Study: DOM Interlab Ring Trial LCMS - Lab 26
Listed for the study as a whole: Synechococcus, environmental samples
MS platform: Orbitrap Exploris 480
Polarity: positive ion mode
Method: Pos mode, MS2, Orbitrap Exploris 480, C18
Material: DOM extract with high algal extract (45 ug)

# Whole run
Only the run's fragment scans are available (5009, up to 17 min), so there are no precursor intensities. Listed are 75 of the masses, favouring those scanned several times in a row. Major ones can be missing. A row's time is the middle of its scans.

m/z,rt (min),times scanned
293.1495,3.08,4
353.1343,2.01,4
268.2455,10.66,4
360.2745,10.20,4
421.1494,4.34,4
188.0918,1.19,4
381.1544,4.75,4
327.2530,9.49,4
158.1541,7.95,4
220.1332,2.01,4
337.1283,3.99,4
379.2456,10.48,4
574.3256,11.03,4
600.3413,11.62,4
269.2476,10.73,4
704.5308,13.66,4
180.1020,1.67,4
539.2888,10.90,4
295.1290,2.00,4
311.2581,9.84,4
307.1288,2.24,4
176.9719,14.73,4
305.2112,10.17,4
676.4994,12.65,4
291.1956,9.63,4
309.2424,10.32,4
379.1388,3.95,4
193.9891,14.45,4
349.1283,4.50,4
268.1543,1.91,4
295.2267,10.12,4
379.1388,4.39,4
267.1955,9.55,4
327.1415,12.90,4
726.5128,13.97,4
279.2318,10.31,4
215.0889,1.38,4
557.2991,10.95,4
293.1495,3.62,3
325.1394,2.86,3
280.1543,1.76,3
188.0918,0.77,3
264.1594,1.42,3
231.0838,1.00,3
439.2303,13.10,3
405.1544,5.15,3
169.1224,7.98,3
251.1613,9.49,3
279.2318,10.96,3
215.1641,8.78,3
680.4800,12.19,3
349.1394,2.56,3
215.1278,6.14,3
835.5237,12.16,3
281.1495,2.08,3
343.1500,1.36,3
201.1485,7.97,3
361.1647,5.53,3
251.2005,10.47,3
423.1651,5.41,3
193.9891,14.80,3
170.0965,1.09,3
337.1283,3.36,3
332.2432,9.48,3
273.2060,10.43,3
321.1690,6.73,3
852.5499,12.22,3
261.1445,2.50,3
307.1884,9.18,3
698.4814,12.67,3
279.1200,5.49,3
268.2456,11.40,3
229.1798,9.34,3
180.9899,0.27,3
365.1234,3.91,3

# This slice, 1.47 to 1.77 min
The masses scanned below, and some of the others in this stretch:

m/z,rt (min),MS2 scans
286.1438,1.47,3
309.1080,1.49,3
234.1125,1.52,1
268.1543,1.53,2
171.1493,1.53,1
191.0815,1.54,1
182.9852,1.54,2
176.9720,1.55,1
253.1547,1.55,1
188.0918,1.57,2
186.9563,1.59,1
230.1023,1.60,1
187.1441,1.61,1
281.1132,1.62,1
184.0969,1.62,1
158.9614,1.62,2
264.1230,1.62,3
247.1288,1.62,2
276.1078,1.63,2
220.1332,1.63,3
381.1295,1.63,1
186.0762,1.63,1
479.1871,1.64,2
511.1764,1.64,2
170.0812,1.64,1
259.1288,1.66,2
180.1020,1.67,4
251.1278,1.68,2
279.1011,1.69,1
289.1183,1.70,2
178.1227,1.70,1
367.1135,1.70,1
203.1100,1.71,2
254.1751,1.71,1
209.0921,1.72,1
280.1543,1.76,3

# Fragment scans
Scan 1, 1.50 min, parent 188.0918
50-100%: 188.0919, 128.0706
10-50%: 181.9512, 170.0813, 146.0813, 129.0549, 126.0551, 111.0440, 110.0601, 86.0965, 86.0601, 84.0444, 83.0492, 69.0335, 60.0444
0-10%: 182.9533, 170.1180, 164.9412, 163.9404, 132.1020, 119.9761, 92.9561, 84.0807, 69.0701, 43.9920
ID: Ion formula C8H14NO4+; adduct and structure open. Estimated probability 0.99.
Peak assignments:
60.0444 C2H6NO+ loss of C6H8O3
69.0335 C4H5O+ loss of C4H9NO3
69.0701 C5H9+ loss of C3H5NO4
83.0492 C5H7O+ loss of C3H7NO3
84.0444 C4H6NO+ loss of C4H8O3
84.0807 C5H10N+ loss of C3H4O4
86.0601 C4H8NO+ loss of C4H6O3
86.0965 C5H12N+ loss of C3H2O4
110.0601 C6H8NO+ loss of C2H6O3
111.0440 C6H7O2+ loss of C2H7NO2
126.0551 C6H8NO2+ loss of C2H6O2
128.0706 C6H10NO2+ loss of C2H4O2
129.0549 C6H9O3+ loss of C2H5NO
132.1020 C6H14NO2+ loss of C2O2
146.0813 C6H12NO3+ loss of C2H2O
170.0813 C8H12NO3+ loss of H2O
188.0919 precursor

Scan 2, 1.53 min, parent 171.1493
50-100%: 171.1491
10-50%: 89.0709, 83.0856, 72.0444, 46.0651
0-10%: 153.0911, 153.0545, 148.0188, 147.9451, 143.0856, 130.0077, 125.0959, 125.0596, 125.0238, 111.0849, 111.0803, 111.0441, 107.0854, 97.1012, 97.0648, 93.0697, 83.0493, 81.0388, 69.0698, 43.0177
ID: Ion C9H19N2O+, likely [M+H]+ of C9H18N2O; structure open. Estimated probability 0.97.
Peak assignments:
43.0177 C2H3O+ loss of C7H16N2
46.0651 C2H8N+ loss of C7H11NO
69.0698 C5H9+ loss of C4H10N2O
72.0444 C3H6NO+ loss of C6H13N
83.0493 C5H7O+ loss of C4H12N2
83.0856 C6H11+ loss of C3H8N2O
89.0709 C3H9N2O+ loss of C6H10
93.0697 C7H9+
97.0648 C6H9O+ loss of C3H10N2
97.1012 C7H13+ loss of C2H6N2O
107.0854 C8H11+
111.0803 C7H11O+ loss of C2H8N2
125.0959 C8H13O+ loss of CH6N2
171.1491 precursor
Structure candidates for C9H18N2O [M+H]+, most likely first:
3-Cyclohexyl-1,1-dimethylurea, CN(C)C(=O)NC1CCCCC1: 44%
something else: 56%

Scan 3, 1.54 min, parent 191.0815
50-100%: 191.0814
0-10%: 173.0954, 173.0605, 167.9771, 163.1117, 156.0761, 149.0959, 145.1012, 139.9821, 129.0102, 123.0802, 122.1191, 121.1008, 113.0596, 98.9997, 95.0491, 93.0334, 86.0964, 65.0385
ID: Tentative composition C10H11N2O2+. This ion alone may not settle the call.

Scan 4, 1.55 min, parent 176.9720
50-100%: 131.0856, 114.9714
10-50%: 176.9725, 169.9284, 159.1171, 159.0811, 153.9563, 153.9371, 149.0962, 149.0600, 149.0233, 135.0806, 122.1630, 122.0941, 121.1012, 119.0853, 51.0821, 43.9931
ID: No formula scored well. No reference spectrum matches.

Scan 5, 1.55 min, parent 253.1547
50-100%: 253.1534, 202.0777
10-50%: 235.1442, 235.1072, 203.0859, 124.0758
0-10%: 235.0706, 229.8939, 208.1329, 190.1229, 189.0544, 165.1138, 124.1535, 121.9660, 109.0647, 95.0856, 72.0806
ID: Mass differences fit H2O to 235.1442. Fragments with one fitting formula: 124.0758 C7H10NO+. No formula scored well. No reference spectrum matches.

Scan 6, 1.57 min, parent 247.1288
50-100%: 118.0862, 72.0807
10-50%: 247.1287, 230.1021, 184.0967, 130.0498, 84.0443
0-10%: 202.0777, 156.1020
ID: [M+H]+ of C10H18N2O5, probably gamma-glutamylvaline, CC(C)C(NC(=O)CCC(N)C(=O)O)C(=O)O. Estimated probability 0.71. Class: Carboxylic acids and derivatives.
Peak assignments:
72.0807 C4H10N+ valine immonium
84.0443 C4H6NO+ loss of C6H13NO4
118.0862 C5H12NO2+ from *NC(C(=O)O)C(C)C
130.0498 C5H8NO3+ from *C(=O)CCC(N)C(=O)O
184.0967 C9H14NO3+ loss of CH5NO2
230.1021 C10H16NO5+ loss of NH3
247.1287 precursor
Structure candidates for C10H18N2O5 [M+H]+, most likely first:
gamma-glutamylvaline, CC(C)C(NC(=O)CCC(N)C(=O)O)C(=O)O: 71%
2-amino-5-[[(1S)-1-carboxybutyl]amino]-5-oxopentanoic acid, CCCC(NC(=O)CCC(N)C(=O)O)C(=O)O: 4%
something else: 25%

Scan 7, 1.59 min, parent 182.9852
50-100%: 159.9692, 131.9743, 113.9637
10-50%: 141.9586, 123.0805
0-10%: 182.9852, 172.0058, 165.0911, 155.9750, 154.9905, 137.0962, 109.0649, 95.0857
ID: Reads as inorganic or metal-containing ion. A better scan would help confirm this. Estimated probability 0.78.

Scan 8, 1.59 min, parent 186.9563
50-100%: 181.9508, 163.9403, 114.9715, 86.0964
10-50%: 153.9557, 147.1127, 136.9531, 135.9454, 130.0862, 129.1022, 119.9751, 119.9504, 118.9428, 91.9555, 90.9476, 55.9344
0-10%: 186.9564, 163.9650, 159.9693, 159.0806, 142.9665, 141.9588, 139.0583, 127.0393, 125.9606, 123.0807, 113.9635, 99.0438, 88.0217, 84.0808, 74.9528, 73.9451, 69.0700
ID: Reads as inorganic or metal-containing ion. Estimated probability 0.80.

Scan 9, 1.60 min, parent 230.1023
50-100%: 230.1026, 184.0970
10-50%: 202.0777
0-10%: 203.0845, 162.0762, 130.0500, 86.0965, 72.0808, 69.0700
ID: Comes out with scan 6, and the two masses fit one molecule, C10H18N2O5, as [M+H]+ there and [M+H-NH3]+ here. So this ion is probably C10H16NO5+.
Peak assignments:
72.0808 C4H10N+ loss of C6H6O5
162.0762 C6H12NO4+ loss of C4H4O
184.0970 C9H14NO3+ loss of CH2O2
230.1026 precursor
Structure candidates for C10H15NO5 [M+H]+, most likely first:
CC(C)C(C(=O)O)N1C(=O)CCC1C(=O)O (in silico): 16%
CC(C)C(C(=O)O)N1CC(C(=O)O)CC1=O: 5%
something else: 79%

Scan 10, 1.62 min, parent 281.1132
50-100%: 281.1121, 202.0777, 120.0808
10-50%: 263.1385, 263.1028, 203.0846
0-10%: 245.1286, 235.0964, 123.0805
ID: Ion C13H17N2O5+, likely [M+H]+ of C13H16N2O5; structure open.

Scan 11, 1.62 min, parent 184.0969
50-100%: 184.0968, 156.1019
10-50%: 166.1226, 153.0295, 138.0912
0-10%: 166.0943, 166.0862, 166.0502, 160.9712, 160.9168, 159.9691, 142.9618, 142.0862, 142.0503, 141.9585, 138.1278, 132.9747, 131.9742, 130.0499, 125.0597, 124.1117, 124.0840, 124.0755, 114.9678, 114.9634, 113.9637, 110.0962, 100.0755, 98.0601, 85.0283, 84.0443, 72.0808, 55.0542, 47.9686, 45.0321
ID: Ion formula C9H14NO3+; adduct and structure open. Possibly formed in the source. Estimated probability 0.99.
Peak assignments:
55.0542 C4H7+ loss of C5H7NO3
72.0808 C4H10N+ loss of C5H4O3
84.0443 C4H6NO+ loss of C5H8O2
98.0601 C5H8NO+ loss of C4H6O2
110.0962 C7H12N+ loss of C2H2O3
124.0755 C7H10NO+ loss of C2H4O2
130.0499 C5H8NO3+ loss of C4H6
138.0912 C8H12NO+ loss of CH2O2
142.0862 C7H12NO2+ loss of C2H2O
156.1019 C8H14NO2+ loss of CO
166.0862 C9H12NO2+ loss of H2O
184.0968 precursor

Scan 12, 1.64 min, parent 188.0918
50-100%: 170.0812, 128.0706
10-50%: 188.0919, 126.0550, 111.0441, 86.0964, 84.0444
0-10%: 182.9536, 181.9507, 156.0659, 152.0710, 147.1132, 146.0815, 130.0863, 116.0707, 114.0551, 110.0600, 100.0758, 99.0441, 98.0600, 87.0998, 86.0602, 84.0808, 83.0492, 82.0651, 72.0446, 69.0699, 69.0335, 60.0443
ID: Ion formula C8H14NO4+; adduct and structure open. Estimated probability 1.00.
Peak assignments:
60.0443 C2H6NO+ loss of C6H8O3
83.0492 C5H7O+ loss of C3H7NO3
84.0444 C4H6NO+ loss of C4H8O3
84.0808 C5H10N+ loss of C3H4O4
86.0602 C4H8NO+ loss of C4H6O3
86.0964 C5H12N+ loss of C3H2O4
99.0441 C5H7O2+ loss of C3H7NO2
110.0600 C6H8NO+ loss of C2H6O3
111.0441 C6H7O2+ loss of C2H7NO2
114.0551 C5H8NO2+ loss of C3H6O2
126.0550 C6H8NO2+ loss of C2H6O2
128.0706 C6H10NO2+ loss of C2H4O2
130.0863 C6H12NO2+ loss of C2H2O2
146.0815 C6H12NO3+ loss of C2H2O
152.0710 C8H10NO2+ loss of 2 H2O
156.0659 C7H10NO3+ loss of CH4O
170.0812 C8H12NO3+ loss of H2O
188.0919 precursor

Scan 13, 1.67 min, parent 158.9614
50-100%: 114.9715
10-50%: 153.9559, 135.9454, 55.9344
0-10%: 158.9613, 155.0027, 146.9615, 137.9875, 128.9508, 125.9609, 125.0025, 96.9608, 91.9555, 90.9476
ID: Reads as salt cluster ion. Estimated probability 0.80.

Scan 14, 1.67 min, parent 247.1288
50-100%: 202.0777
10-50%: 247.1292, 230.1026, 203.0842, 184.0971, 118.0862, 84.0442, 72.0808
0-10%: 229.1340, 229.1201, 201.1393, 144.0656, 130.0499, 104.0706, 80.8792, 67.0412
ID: Ion formula C10H19N2O5+; adduct and structure open. This ion alone may not settle the call.

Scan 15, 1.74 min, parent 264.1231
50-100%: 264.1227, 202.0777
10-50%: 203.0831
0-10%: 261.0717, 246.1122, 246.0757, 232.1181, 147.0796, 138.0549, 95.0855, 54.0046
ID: Ion formula C14H18NO4+; adduct and structure open. This ion alone may not settle the call.

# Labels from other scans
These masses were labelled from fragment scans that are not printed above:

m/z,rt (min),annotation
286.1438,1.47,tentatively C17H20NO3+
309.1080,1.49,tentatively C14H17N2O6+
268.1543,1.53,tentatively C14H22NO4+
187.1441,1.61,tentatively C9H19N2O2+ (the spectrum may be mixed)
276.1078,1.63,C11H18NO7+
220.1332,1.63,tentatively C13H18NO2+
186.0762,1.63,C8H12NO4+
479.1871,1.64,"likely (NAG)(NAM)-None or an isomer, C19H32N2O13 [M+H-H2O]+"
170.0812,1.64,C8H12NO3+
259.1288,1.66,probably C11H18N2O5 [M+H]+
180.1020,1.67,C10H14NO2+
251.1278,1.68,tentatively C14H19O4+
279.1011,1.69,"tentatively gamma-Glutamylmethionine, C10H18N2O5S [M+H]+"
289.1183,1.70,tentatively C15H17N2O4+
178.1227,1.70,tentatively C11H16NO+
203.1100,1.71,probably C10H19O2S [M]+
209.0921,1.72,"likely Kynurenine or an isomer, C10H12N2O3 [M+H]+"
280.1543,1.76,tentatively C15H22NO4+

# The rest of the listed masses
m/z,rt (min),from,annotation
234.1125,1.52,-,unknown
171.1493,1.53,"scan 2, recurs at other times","probably C9H18N2O [M+H]+ (perhaps background, or a peak's tail)"
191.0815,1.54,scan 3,tentatively C10H11N2O2+
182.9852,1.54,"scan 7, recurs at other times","probably an inorganic or metal-containing ion (perhaps background, or a peak's tail)"
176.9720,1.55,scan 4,unknown
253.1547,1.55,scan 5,unknown
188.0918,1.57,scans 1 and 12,C8H14NO4+
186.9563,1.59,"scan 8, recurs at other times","probably an inorganic or metal-containing ion (perhaps background, or a peak's tail)"
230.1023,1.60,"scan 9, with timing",probably [M+H-NH3]+ of the molecule that gives 247.1288 (likely gamma-glutamylvaline)
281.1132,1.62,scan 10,probably C13H16N2O5 [M+H]+
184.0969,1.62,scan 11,C9H14NO3+
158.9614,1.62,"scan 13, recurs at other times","probably a salt cluster ion (perhaps background, or a peak's tail)"
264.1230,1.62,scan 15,probably C14H18NO4+
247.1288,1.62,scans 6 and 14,"likely gamma-glutamylvaline, C10H18N2O5 [M+H]+"
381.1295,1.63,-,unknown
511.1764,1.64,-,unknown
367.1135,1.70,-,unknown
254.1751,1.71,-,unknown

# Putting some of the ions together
- At 1.62 min, 2 masses probably come from one molecule, likely gamma-glutamylvaline (C10H18N2O5): 247.1288 [M+H]+ and 230.1023 [M+H-NH3]+.